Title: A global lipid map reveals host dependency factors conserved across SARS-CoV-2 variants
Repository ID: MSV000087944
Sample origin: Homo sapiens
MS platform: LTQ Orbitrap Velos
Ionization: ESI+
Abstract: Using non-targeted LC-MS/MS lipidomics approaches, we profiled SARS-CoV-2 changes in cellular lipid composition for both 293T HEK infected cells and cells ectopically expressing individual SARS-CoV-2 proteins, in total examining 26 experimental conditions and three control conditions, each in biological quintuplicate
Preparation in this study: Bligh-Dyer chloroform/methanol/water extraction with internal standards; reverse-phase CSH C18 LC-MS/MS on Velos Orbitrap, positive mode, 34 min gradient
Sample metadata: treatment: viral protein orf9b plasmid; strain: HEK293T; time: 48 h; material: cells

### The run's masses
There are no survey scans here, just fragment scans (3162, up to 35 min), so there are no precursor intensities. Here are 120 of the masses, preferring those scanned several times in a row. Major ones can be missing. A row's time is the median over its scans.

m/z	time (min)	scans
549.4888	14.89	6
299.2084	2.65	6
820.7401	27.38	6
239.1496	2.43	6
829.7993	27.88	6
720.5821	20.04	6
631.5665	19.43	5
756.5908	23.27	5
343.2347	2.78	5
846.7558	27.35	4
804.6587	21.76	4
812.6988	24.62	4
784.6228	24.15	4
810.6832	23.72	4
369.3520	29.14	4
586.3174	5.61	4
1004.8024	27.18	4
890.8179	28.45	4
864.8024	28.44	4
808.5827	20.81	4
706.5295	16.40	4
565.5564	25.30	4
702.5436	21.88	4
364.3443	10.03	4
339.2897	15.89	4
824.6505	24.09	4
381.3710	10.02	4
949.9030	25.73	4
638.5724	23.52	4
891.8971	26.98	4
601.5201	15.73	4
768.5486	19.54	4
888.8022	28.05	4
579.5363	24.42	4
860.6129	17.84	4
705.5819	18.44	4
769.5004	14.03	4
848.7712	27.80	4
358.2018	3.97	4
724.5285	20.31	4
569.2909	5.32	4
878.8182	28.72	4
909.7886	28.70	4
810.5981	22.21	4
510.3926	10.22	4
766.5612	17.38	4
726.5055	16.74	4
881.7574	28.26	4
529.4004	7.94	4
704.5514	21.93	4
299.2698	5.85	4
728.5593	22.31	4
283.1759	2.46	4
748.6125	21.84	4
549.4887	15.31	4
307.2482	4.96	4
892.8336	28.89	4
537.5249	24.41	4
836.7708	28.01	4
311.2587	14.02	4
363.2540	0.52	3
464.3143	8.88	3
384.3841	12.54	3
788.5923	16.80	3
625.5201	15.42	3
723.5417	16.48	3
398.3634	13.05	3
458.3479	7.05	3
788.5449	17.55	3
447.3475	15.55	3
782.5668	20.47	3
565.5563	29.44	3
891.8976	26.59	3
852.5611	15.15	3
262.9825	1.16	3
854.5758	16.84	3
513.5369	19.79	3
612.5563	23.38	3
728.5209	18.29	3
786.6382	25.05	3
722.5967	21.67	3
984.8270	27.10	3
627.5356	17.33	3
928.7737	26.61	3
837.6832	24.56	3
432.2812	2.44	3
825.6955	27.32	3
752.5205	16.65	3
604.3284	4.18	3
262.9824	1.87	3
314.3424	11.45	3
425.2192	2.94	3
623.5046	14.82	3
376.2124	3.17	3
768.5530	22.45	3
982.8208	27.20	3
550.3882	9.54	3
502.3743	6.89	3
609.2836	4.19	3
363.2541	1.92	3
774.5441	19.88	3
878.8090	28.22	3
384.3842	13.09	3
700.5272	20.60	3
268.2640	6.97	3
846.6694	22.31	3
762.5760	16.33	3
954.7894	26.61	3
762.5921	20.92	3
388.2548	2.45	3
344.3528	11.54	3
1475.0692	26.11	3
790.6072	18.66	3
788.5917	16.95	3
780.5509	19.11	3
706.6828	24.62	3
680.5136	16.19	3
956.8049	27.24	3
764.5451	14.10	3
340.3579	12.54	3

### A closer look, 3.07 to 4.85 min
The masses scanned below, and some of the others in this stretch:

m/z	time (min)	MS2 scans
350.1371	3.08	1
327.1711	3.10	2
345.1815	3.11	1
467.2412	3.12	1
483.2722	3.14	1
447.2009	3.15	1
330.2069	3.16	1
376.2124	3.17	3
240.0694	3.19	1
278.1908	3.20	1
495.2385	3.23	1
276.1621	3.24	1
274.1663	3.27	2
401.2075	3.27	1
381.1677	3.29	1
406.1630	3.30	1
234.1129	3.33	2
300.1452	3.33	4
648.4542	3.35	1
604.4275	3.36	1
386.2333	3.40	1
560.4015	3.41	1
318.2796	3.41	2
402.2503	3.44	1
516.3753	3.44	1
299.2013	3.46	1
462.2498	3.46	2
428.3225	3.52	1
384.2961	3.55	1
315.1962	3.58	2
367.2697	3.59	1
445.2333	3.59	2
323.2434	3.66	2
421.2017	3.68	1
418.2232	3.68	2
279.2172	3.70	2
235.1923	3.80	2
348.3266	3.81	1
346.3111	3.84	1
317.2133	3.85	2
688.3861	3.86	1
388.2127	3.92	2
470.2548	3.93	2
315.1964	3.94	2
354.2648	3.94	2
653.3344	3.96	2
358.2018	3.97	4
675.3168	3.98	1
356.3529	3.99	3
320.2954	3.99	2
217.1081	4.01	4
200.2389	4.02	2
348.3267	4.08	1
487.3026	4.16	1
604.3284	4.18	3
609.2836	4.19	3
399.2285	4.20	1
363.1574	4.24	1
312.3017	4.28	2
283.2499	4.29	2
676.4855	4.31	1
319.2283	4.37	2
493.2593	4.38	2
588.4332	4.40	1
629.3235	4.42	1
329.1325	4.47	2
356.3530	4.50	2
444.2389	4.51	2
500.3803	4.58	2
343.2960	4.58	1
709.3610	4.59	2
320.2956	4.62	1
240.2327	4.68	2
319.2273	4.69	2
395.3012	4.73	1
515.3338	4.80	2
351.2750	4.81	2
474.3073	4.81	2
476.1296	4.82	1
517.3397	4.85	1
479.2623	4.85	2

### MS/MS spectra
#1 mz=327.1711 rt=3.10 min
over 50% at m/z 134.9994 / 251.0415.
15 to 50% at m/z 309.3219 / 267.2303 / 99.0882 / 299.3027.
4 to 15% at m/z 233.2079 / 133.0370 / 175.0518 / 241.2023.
The ion is C19H23N2O3+. This scan alone may not settle the call. Much of the strong signal is not assigned to this ion.

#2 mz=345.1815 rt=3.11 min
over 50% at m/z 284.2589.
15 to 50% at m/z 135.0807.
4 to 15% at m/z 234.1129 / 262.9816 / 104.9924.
Ion formula probably C19H25N2O4+. Another ion of the same compound would help confirm this. Much of the strong signal is not assigned to this ion.

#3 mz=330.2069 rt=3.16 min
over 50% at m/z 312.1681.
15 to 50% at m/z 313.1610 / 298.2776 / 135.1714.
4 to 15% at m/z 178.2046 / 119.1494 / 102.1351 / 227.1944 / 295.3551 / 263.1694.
Ion formula probably C20H28NO3+. Much of the strong signal is not assigned to this ion.

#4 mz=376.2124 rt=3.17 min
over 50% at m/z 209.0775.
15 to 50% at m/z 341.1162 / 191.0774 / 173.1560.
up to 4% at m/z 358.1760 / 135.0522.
Ion formula probably C21H30NO5+. Much of the strong signal is not assigned to this ion.

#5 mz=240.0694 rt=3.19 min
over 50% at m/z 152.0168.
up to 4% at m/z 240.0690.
Ion formula probably C11H14NO3S+. This scan alone may not settle the call. Estimated probability 0.74.
Peak formulas, by exact mass: 240.0690 precursor; 152.0168 C7H6NOS+ (C4H8O2 lost)

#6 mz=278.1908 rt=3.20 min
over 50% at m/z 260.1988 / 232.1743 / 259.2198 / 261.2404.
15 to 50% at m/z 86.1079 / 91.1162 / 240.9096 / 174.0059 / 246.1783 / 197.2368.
The ion is C20H24N+. This scan alone may not settle the call. Much of the strong signal is not assigned to this ion.

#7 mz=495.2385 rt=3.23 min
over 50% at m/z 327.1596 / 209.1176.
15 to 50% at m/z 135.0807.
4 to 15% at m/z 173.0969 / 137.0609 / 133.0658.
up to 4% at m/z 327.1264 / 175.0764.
C29H35O7+; most likely C29H34O7 as [M+H]+. No structure assigned. Estimated probability 0.95. Likely class: Benzene and substituted derivatives.
Possible structures for C29H34O7 [M+H]+ (probability): CC(=O)c1ccc(OCC(O)COc2ccc(C(C)(C)c3ccc(OCC(O)CO)cc3)cc2)cc1 (in silico) 0.21; not listed 0.79
Peak formulas, by exact mass: 327.1596 C20H23O4+ (C9H12O3 lost); 209.1176 C12H17O3+; 173.0969 C12H13O+; 137.0609 C8H9O2+; 135.0807 C9H11O+; 133.0658 C9H9O+

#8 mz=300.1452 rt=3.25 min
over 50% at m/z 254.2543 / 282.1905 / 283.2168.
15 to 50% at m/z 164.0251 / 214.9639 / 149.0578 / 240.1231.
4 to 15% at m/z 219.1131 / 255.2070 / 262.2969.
Losses from the precursor: C2H4O2 to 240.1231.

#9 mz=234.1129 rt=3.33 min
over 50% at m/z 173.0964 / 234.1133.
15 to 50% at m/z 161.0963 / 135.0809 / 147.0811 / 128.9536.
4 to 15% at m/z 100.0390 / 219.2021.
The ion is C13H16NO3+. Estimated probability 1.00.
Peak formulas, by exact mass: 234.1133 precursor; 173.0964 C12H13O+ (CH3NO2 lost); 161.0963 C11H13O+ (C2H3NO2 lost); 147.0811 C10H11O+ (C3H5NO2 lost); 135.0809 C9H11O+ (C4H5NO2 lost); 100.0390 C4H6NO2+ (C9H10O lost)

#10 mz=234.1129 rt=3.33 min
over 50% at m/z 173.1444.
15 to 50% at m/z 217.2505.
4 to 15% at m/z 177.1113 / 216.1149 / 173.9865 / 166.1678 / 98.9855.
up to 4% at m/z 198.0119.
The ion is C13H16NO3+. This scan alone may not settle the call. Much of the strong signal is not assigned to this ion.

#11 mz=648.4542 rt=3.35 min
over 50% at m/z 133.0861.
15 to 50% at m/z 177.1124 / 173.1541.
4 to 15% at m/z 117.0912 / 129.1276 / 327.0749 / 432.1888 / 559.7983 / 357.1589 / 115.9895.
C30H66NO13+; most likely C30H62O13 as [M+NH4]+. No structure assigned. Estimated probability 0.93. Likely class: Organooxygen compounds.
Possible structures for C30H62O13 [M+NH4]+ (probability): CCCCCCOCCOCCOCCOCCOCCOCCOCCOCCOCCOCCOCCOCCO 0.48; CCC(C)CCOCCOCCOCCOCCOCCOCCOCCOCCOCCOCCOCCOCCO (in silico) 0.03; not listed 0.49
Peak formulas, by exact mass: 177.1124 C8H17O4+; 173.1541 C10H21O2+; 133.0861 C6H13O3+; 129.1276 C8H17O+; 117.0912 C6H13O2+

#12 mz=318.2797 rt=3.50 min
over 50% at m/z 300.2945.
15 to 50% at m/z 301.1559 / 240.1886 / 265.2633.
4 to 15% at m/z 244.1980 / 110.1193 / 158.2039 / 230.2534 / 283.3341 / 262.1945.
Ion formula probably C21H36NO+. Much of the strong signal is not assigned to this ion.

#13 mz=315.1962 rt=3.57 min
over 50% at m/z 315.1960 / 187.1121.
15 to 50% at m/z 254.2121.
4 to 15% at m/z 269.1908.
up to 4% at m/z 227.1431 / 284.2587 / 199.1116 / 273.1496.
[M+H]+ of C20H26O3, probably CC(C)c1ccc2c(c1)C(=O)CC1C(C)(C(=O)O)CCCC21C. Estimated probability 0.71. Likely class: Prenol lipids.
Possible structures for C20H26O3 [M+H]+ (probability): CC(C)c1ccc2c(c1)C(=O)CC1C(C)(C(=O)O)CCCC21C 0.71; CC(C)c1ccc2c(c1)CC(=O)C1C(C)(C(=O)O)CCCC21C 0.06; CC(C)c1ccc2c(c1)C(=O)CC1C(C)(OC=O)CCCC21C 0.04; CC(C)c1ccc2c(c1)C(=O)CC1(C)C(C(=O)O)CCCC21C 0.03; not listed 0.16
Peak formulas, by exact mass: 315.1960 precursor; 269.1908 C19H25O+ (CH2O2 lost); 227.1431 C16H19O+ (C4H8O2 lost); 187.1121 C13H15O+ (C7H12O2 lost)

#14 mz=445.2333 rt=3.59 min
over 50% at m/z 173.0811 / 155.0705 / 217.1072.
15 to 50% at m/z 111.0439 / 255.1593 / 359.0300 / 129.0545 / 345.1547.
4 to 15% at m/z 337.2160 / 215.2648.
Tentative formulas, best first: C24H33N2O6+ 0.28. Fragments with one fitting formula: 173.0811 C8H13O4+, 155.0705 C8H11O3+, 129.0545 C6H9O3+, 111.0439 C6H7O2+.

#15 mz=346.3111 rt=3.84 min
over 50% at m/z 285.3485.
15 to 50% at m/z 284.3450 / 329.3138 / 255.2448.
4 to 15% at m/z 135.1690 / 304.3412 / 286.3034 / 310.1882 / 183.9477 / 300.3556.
The ion is C23H40NO+. This scan alone may not settle the call. Much of the strong signal is not assigned to this ion.

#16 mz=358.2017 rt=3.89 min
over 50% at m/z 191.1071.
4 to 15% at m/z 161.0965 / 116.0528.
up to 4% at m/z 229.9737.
[M+NH4]+ of C21H24O4, probably Bisphenol A diglycidyl ether, CC(C)(c1ccc(OCC2CO2)cc1)c1ccc(OCC2CO2)cc1. Estimated probability 0.88. Likely class: Benzene and substituted derivatives.
Possible structures for C21H24O4 [M+NH4]+ (probability): Bisphenol A diglycidyl ether, CC(C)(c1ccc(OCC2CO2)cc1)c1ccc(OCC2CO2)cc1 0.88; not listed 0.12
Peak formulas, by exact mass: 191.1071 C12H15O2+ (C9H13NO2 lost); 161.0965 C11H13O+ (C10H15NO3 lost)

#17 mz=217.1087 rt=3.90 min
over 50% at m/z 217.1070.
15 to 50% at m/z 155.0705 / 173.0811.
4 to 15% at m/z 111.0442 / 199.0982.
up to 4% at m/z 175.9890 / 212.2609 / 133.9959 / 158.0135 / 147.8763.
Losses from the precursor: H2O to 199.0982. Fragments with one fitting formula: 173.0811 C8H13O4+, 155.0705 C8H11O3+, 111.0442 C6H7O2+.

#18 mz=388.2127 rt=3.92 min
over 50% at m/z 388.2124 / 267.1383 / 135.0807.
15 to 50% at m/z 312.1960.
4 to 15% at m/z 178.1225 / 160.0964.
Ion formula probably C22H30NO5+. Estimated probability 0.60.
Peak formulas, by exact mass: 388.2124 precursor; 312.1960 C20H26NO2+ (C2H4O3 lost); 267.1383 C18H19O2+ (C4H11NO3 lost); 178.1225 C11H16NO+; 160.0964 C7H14NO3+; 135.0807 C9H11O+

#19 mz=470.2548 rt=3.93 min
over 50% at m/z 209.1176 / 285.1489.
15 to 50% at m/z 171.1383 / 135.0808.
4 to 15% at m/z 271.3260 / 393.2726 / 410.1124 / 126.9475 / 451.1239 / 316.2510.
[M+NH4]+ of C27H32O6, probably CC(C)(c1ccc(OCC(O)CO)cc1)c1ccc(OCC(O)COc2ccccc2)cc1. Estimated probability 0.79. Likely class: Benzene and substituted derivatives.
Possible structures for C27H32O6 [M+NH4]+ (probability): CC(C)(c1ccc(OCC(O)CO)cc1)c1ccc(OCC(O)COc2ccccc2)cc1 0.79; not listed 0.21
Peak formulas, by exact mass: 285.1489 C18H21O3+ (C9H15NO3 lost); 209.1176 C12H17O3+; 171.1383 C10H19O2+; 135.0808 C9H11O+

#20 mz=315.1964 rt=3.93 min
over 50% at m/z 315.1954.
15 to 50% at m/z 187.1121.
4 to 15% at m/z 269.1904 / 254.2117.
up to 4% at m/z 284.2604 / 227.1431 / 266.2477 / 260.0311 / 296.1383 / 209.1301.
[M+H]+ of C20H26O3; a weak lead is CC(C)c1ccc2c(c1)C(=O)CC1C(C)(C(=O)O)CCCC21C or something close to it. This scan alone may not settle the call. Estimated probability 0.55.
Possible structures for C20H26O3 [M+H]+ (probability): CC(C)c1ccc2c(c1)C(=O)CC1C(C)(C(=O)O)CCCC21C 0.46; CCc1c(C)ccc2c1C(=O)CC1C(C)(C(=O)O)CCCC21C 0.03; not listed 0.51
Peak formulas, by exact mass: 315.1954 precursor; 269.1904 C19H25O+ (CH2O2 lost); 227.1431 C16H19O+ (C4H8O2 lost); 187.1121 C13H15O+ (C7H12O2 lost)

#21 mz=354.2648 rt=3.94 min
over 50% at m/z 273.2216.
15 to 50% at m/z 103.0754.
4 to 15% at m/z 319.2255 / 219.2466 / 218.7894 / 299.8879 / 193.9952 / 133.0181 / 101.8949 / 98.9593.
Ion formula probably C20H36NO4+. Estimated probability 0.76.
Peak formulas, by exact mass: 273.2216 C19H29O+; 103.0754 C5H11O2+

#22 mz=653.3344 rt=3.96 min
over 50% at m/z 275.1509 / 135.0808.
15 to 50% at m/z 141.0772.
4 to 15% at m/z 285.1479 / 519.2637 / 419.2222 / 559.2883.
Fragments with one fitting formula: 141.0772 C5H9N4O+, 135.0808 C9H11O+.

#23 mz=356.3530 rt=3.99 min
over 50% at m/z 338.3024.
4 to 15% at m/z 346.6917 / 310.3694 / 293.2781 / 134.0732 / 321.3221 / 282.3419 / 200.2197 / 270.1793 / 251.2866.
Ion formula probably C22H46NO2+. Much of the strong signal is not assigned to this ion.

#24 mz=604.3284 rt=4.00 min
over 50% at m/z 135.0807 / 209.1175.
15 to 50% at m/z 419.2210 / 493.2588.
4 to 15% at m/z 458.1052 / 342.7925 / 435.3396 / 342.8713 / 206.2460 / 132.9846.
[M+NH4]+ of C36H42O7, probably CC(C)(c1ccc(O)cc1)c1ccc(OCC(O)COc2ccc(C(C)(C)c3ccc(OCC(O)CO)cc3)cc2)cc1. Estimated probability 0.74. Likely class: Benzene and substituted derivatives.
Possible structures for C36H42O7 [M+NH4]+ (probability): CC(C)(c1ccc(O)cc1)c1ccc(OCC(O)COc2ccc(C(C)(C)c3ccc(OCC(O)CO)cc3)cc2)cc1 0.74; CC(C)(c1ccc(OCC(O)CO)cc1)c1ccc(Oc2ccc(C(C)(C)c3ccc(OCC(O)CO)cc3)cc2)cc1 0.04; not listed 0.22
Peak formulas, by exact mass: 493.2588 C30H37O6+ (C6H9NO lost); 419.2210 C27H31O4+ (C9H15NO3 lost); 209.1175 C12H17O3+; 135.0807 C9H11O+

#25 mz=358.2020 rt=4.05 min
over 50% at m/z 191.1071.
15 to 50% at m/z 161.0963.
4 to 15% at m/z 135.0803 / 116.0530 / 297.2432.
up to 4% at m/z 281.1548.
[M+NH4]+ of C21H24O4, probably Bisphenol A diglycidyl ether, CC(C)(c1ccc(OCC2CO2)cc1)c1ccc(OCC2CO2)cc1. Estimated probability 0.89. Likely class: Benzene and substituted derivatives.
Possible structures for C21H24O4 [M+NH4]+ (probability): Bisphenol A diglycidyl ether, CC(C)(c1ccc(OCC2CO2)cc1)c1ccc(OCC2CO2)cc1 0.89; not listed 0.11
Peak formulas, by exact mass: 191.1071 C12H15O2+ (C9H13NO2 lost); 161.0963 C11H13O+ (C10H15NO3 lost); 135.0803 C9H11O+

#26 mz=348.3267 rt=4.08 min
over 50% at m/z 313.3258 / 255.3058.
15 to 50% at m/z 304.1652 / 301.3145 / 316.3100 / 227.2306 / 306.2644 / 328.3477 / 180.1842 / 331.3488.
Ion formula probably C23H42NO+. This scan alone may not settle the call. Much of the strong signal is not assigned to this ion.

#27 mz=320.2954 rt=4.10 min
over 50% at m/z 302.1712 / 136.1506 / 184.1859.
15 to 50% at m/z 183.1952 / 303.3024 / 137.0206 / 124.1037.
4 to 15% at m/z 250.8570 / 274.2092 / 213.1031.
Ion formula probably C21H38NO+. This scan alone may not settle the call. Much of the strong signal is not assigned to this ion.

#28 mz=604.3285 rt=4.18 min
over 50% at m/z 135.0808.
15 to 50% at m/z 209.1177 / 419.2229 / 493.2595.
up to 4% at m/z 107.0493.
[M+NH4]+ of C36H42O7, probably CC(C)(c1ccc(O)cc1)c1ccc(OCC(O)COc2ccc(C(C)(C)c3ccc(OCC(O)CO)cc3)cc2)cc1. Estimated probability 0.75. Likely class: Benzene and substituted derivatives.
Possible structures for C36H42O7 [M+NH4]+ (probability): CC(C)(c1ccc(O)cc1)c1ccc(OCC(O)COc2ccc(C(C)(C)c3ccc(OCC(O)CO)cc3)cc2)cc1 0.75; CC(C)(c1ccc(OCC(O)CO)cc1)c1ccc(Oc2ccc(C(C)(C)c3ccc(OCC(O)CO)cc3)cc2)cc1 0.04; not listed 0.21
Peak formulas, by exact mass: 493.2595 C30H37O6+ (C6H9NO lost); 419.2229 C27H31O4+ (C9H15NO3 lost); 209.1177 C12H17O3+; 135.0808 C9H11O+

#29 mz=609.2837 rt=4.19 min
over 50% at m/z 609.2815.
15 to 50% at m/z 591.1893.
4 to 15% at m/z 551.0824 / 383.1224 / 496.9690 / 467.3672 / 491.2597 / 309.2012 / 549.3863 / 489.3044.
Elutes with scan 24, and together they fit one molecule, C36H42O7, as [M+NH4]+ there and [M+Na]+ here. The ion is then C36H42NaO7+.

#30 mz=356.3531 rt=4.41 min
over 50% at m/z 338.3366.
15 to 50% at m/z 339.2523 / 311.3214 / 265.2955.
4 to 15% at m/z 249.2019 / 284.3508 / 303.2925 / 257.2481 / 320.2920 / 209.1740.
Ion formula probably C22H46NO2+. Much of the strong signal is not assigned to this ion.

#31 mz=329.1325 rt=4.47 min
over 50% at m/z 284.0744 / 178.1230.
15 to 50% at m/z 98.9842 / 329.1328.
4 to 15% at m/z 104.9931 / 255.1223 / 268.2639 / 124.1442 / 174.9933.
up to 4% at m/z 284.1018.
Tentative formulas, best first: C12H22N2NaO7+ 0.27. Losses from the precursor: C2H7N to 284.0744.

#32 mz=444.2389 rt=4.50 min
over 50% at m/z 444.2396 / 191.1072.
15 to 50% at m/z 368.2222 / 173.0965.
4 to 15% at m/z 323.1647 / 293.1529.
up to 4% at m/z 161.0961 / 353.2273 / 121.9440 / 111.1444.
Ion formula probably C25H34NO6+. Estimated probability 0.73. Likely class: Benzene and substituted derivatives.
Peak formulas, by exact mass: 444.2396 precursor; 368.2222 C23H30NO3+ (C2H4O3 lost); 323.1647 C21H23O3+ (C4H11NO3 lost); 191.1072 C12H15O2+; 173.0965 C12H13O+; 161.0961 C11H13O+

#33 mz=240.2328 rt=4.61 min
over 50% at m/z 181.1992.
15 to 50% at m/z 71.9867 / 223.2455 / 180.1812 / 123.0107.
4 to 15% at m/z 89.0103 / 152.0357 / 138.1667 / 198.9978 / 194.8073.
Ion formula probably C15H30NO+. This scan alone may not settle the call. Much of the strong signal is not assigned to this ion.

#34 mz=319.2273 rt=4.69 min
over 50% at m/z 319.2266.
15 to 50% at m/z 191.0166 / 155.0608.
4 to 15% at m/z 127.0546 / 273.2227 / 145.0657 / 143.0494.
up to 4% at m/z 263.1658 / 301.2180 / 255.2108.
C20H31O3+; most likely C20H30O3 as [M+H]+. No structure assigned.

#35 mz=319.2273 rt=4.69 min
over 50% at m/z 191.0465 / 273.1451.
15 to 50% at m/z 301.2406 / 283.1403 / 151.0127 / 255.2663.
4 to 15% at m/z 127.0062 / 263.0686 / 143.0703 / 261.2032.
The ion is C20H31O3+. This scan alone may not settle the call. Much of the strong signal is not assigned to this ion.

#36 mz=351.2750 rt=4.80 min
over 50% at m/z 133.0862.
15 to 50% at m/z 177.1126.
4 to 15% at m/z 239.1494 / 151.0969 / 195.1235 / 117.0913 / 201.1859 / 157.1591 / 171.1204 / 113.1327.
[M+H]+ of C18H38O6; best candidate, uncertain: 3,6,9,12,15-Pentaoxatricosan-1-ol, CCCCCCCCOCCOCCOCCOCCOCCO. Estimated probability 0.70. Likely class: Organooxygen compounds.
Possible structures for C18H38O6 [M+H]+ (probability): 3,6,9,12,15-Pentaoxatricosan-1-ol, CCCCCCCCOCCOCCOCCOCCOCCO 0.70; not listed 0.30
Peak formulas, by exact mass: 239.1494 C10H23O6+ (C8H16 lost); 201.1859 C12H25O2+ (C6H14O4 lost); 195.1235 C8H19O5+ (C10H20O lost); 177.1126 C8H17O4+ (C10H22O2 lost); 157.1591 C10H21O+ (C8H18O5 lost); 151.0969 C6H15O4+; 133.0862 C6H13O3+; 117.0913 C6H13O2+; 113.1327 C8H17+

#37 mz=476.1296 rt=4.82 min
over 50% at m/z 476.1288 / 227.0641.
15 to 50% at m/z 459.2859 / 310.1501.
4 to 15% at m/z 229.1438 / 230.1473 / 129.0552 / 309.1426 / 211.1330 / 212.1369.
Fragments with one fitting formula: 129.0552 C6H9O3+.

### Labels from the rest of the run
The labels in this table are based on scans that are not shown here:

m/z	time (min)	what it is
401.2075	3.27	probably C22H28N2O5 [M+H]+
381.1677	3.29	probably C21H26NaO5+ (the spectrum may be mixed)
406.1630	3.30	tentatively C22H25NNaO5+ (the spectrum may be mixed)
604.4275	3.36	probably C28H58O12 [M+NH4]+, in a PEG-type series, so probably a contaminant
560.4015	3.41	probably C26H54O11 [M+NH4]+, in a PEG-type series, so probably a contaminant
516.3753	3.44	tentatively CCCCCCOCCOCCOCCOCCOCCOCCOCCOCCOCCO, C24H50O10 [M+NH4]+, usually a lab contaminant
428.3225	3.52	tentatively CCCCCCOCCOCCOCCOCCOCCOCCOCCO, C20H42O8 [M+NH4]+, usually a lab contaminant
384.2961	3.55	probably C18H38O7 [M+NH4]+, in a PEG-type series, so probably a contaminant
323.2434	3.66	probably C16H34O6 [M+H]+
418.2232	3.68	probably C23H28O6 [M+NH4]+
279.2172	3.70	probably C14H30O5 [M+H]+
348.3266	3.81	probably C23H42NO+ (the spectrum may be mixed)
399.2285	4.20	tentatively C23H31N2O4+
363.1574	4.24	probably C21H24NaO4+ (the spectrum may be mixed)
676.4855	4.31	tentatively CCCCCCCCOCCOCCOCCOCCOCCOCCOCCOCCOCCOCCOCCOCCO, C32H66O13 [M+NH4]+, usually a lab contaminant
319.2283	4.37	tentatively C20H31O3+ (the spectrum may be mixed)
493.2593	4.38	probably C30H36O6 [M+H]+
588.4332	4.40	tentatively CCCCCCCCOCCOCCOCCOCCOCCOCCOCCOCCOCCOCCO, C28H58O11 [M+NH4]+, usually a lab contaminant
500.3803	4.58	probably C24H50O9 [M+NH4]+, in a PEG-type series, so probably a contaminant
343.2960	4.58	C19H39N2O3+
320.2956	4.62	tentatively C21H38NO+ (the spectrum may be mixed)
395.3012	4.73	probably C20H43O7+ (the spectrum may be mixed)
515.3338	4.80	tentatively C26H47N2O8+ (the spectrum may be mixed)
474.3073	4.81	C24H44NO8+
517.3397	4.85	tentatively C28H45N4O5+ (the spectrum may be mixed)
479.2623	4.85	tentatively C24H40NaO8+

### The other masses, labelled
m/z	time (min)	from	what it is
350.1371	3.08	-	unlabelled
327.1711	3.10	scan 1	probably C19H23N2O3+ (the spectrum may be mixed)
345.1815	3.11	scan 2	tentatively C19H25N2O4+ (the spectrum may be mixed)
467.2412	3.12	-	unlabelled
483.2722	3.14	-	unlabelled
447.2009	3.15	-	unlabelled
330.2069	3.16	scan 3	tentatively C20H28NO3+ (the spectrum may be mixed)
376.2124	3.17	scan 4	tentatively C21H30NO5+ (the spectrum may be mixed)
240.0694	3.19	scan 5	tentatively C11H14NO3S+
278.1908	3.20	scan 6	probably C20H24N+ (the spectrum may be mixed)
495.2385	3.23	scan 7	probably C29H34O7 [M+H]+
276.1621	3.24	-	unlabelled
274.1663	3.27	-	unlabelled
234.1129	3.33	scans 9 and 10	C13H16NO3+
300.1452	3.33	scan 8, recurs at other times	unlabelled (perhaps background, or a peak's tail)
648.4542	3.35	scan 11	probably C30H62O13 [M+NH4]+, in a PEG-type series, so probably a contaminant
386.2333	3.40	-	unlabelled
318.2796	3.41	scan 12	tentatively C21H36NO+ (the spectrum may be mixed)
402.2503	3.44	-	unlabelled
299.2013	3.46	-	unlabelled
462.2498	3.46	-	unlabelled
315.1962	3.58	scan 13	likely CC(C)c1ccc2c(c1)C(=O)CC1C(C)(C(=O)O)CCCC21C, C20H26O3 [M+H]+
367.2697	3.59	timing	probably [M+H]+ of the molecule that gives 384.2961 (C18H38O7), in a PEG-type series, so probably a contaminant
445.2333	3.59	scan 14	unlabelled
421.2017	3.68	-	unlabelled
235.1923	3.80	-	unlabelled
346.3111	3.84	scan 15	probably C23H40NO+ (the spectrum may be mixed)
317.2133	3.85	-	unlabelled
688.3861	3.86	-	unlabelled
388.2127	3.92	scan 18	tentatively C22H30NO5+
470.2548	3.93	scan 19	likely CC(C)(c1ccc(OCC(O)CO)cc1)c1ccc(OCC(O)COc2ccccc2)cc1, C27H32O6 [M+NH4]+
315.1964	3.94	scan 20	tentatively CC(C)c1ccc2c(c1)C(=O)CC1C(C)(C(=O)O)CCCC21C or an isomer, C20H26O3 [M+H]+
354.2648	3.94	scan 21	tentatively C20H36NO4+
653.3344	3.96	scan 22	unlabelled
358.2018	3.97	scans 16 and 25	likely Bisphenol A diglycidyl ether, C21H24O4 [M+NH4]+, usually a lab contaminant
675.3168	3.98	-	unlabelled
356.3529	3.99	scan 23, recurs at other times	tentatively C22H46NO2+ (the spectrum may be mixed) (perhaps background, or a peak's tail)
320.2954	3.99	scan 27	tentatively C21H38NO+ (the spectrum may be mixed)
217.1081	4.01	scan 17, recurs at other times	unlabelled (perhaps background, or a peak's tail)
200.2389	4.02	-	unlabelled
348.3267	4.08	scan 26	tentatively C23H42NO+ (the spectrum may be mixed)
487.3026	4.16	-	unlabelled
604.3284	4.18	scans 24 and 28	likely CC(C)(c1ccc(O)cc1)c1ccc(OCC(O)COc2ccc(C(C)(C)c3ccc(OCC(O)CO)cc3)cc2)cc1, C36H42O7 [M+NH4]+, usually a lab contaminant
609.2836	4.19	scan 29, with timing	probably [M+Na]+ of the molecule that gives 604.3284 (C36H42O7), usually a lab contaminant
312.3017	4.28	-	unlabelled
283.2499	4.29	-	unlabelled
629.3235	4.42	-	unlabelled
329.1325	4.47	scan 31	unlabelled
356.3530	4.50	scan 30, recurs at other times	tentatively C22H46NO2+ (the spectrum may be mixed) (perhaps background, or a peak's tail)
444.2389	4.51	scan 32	tentatively C25H34NO6+
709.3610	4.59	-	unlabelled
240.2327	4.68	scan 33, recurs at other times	tentatively C15H30NO+ (the spectrum may be mixed) (perhaps background, or a peak's tail)
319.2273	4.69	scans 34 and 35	probably C20H30O3 [M+H]+
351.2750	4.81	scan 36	tentatively 3,6,9,12,15-Pentaoxatricosan-1-ol, C18H38O6 [M+H]+, usually a lab contaminant
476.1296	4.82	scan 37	unlabelled

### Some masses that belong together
- At 3.55 min, 2 masses probably come from one molecule, C18H38O7, in a PEG-type series, so probably a contaminant: 384.2961 [M+NH4]+ and 367.2697 [M+H]+.
- At 4.18 min, 2 masses probably come from one molecule, likely CC(C)(c1ccc(O)cc1)c1ccc(OCC(O)COc2ccc(C(C)(C)c3ccc(OCC(O)CO)cc3)cc2)cc1 (C36H42O7), usually a lab contaminant: 604.3284 [M+NH4]+ and 609.2836 [M+Na]+.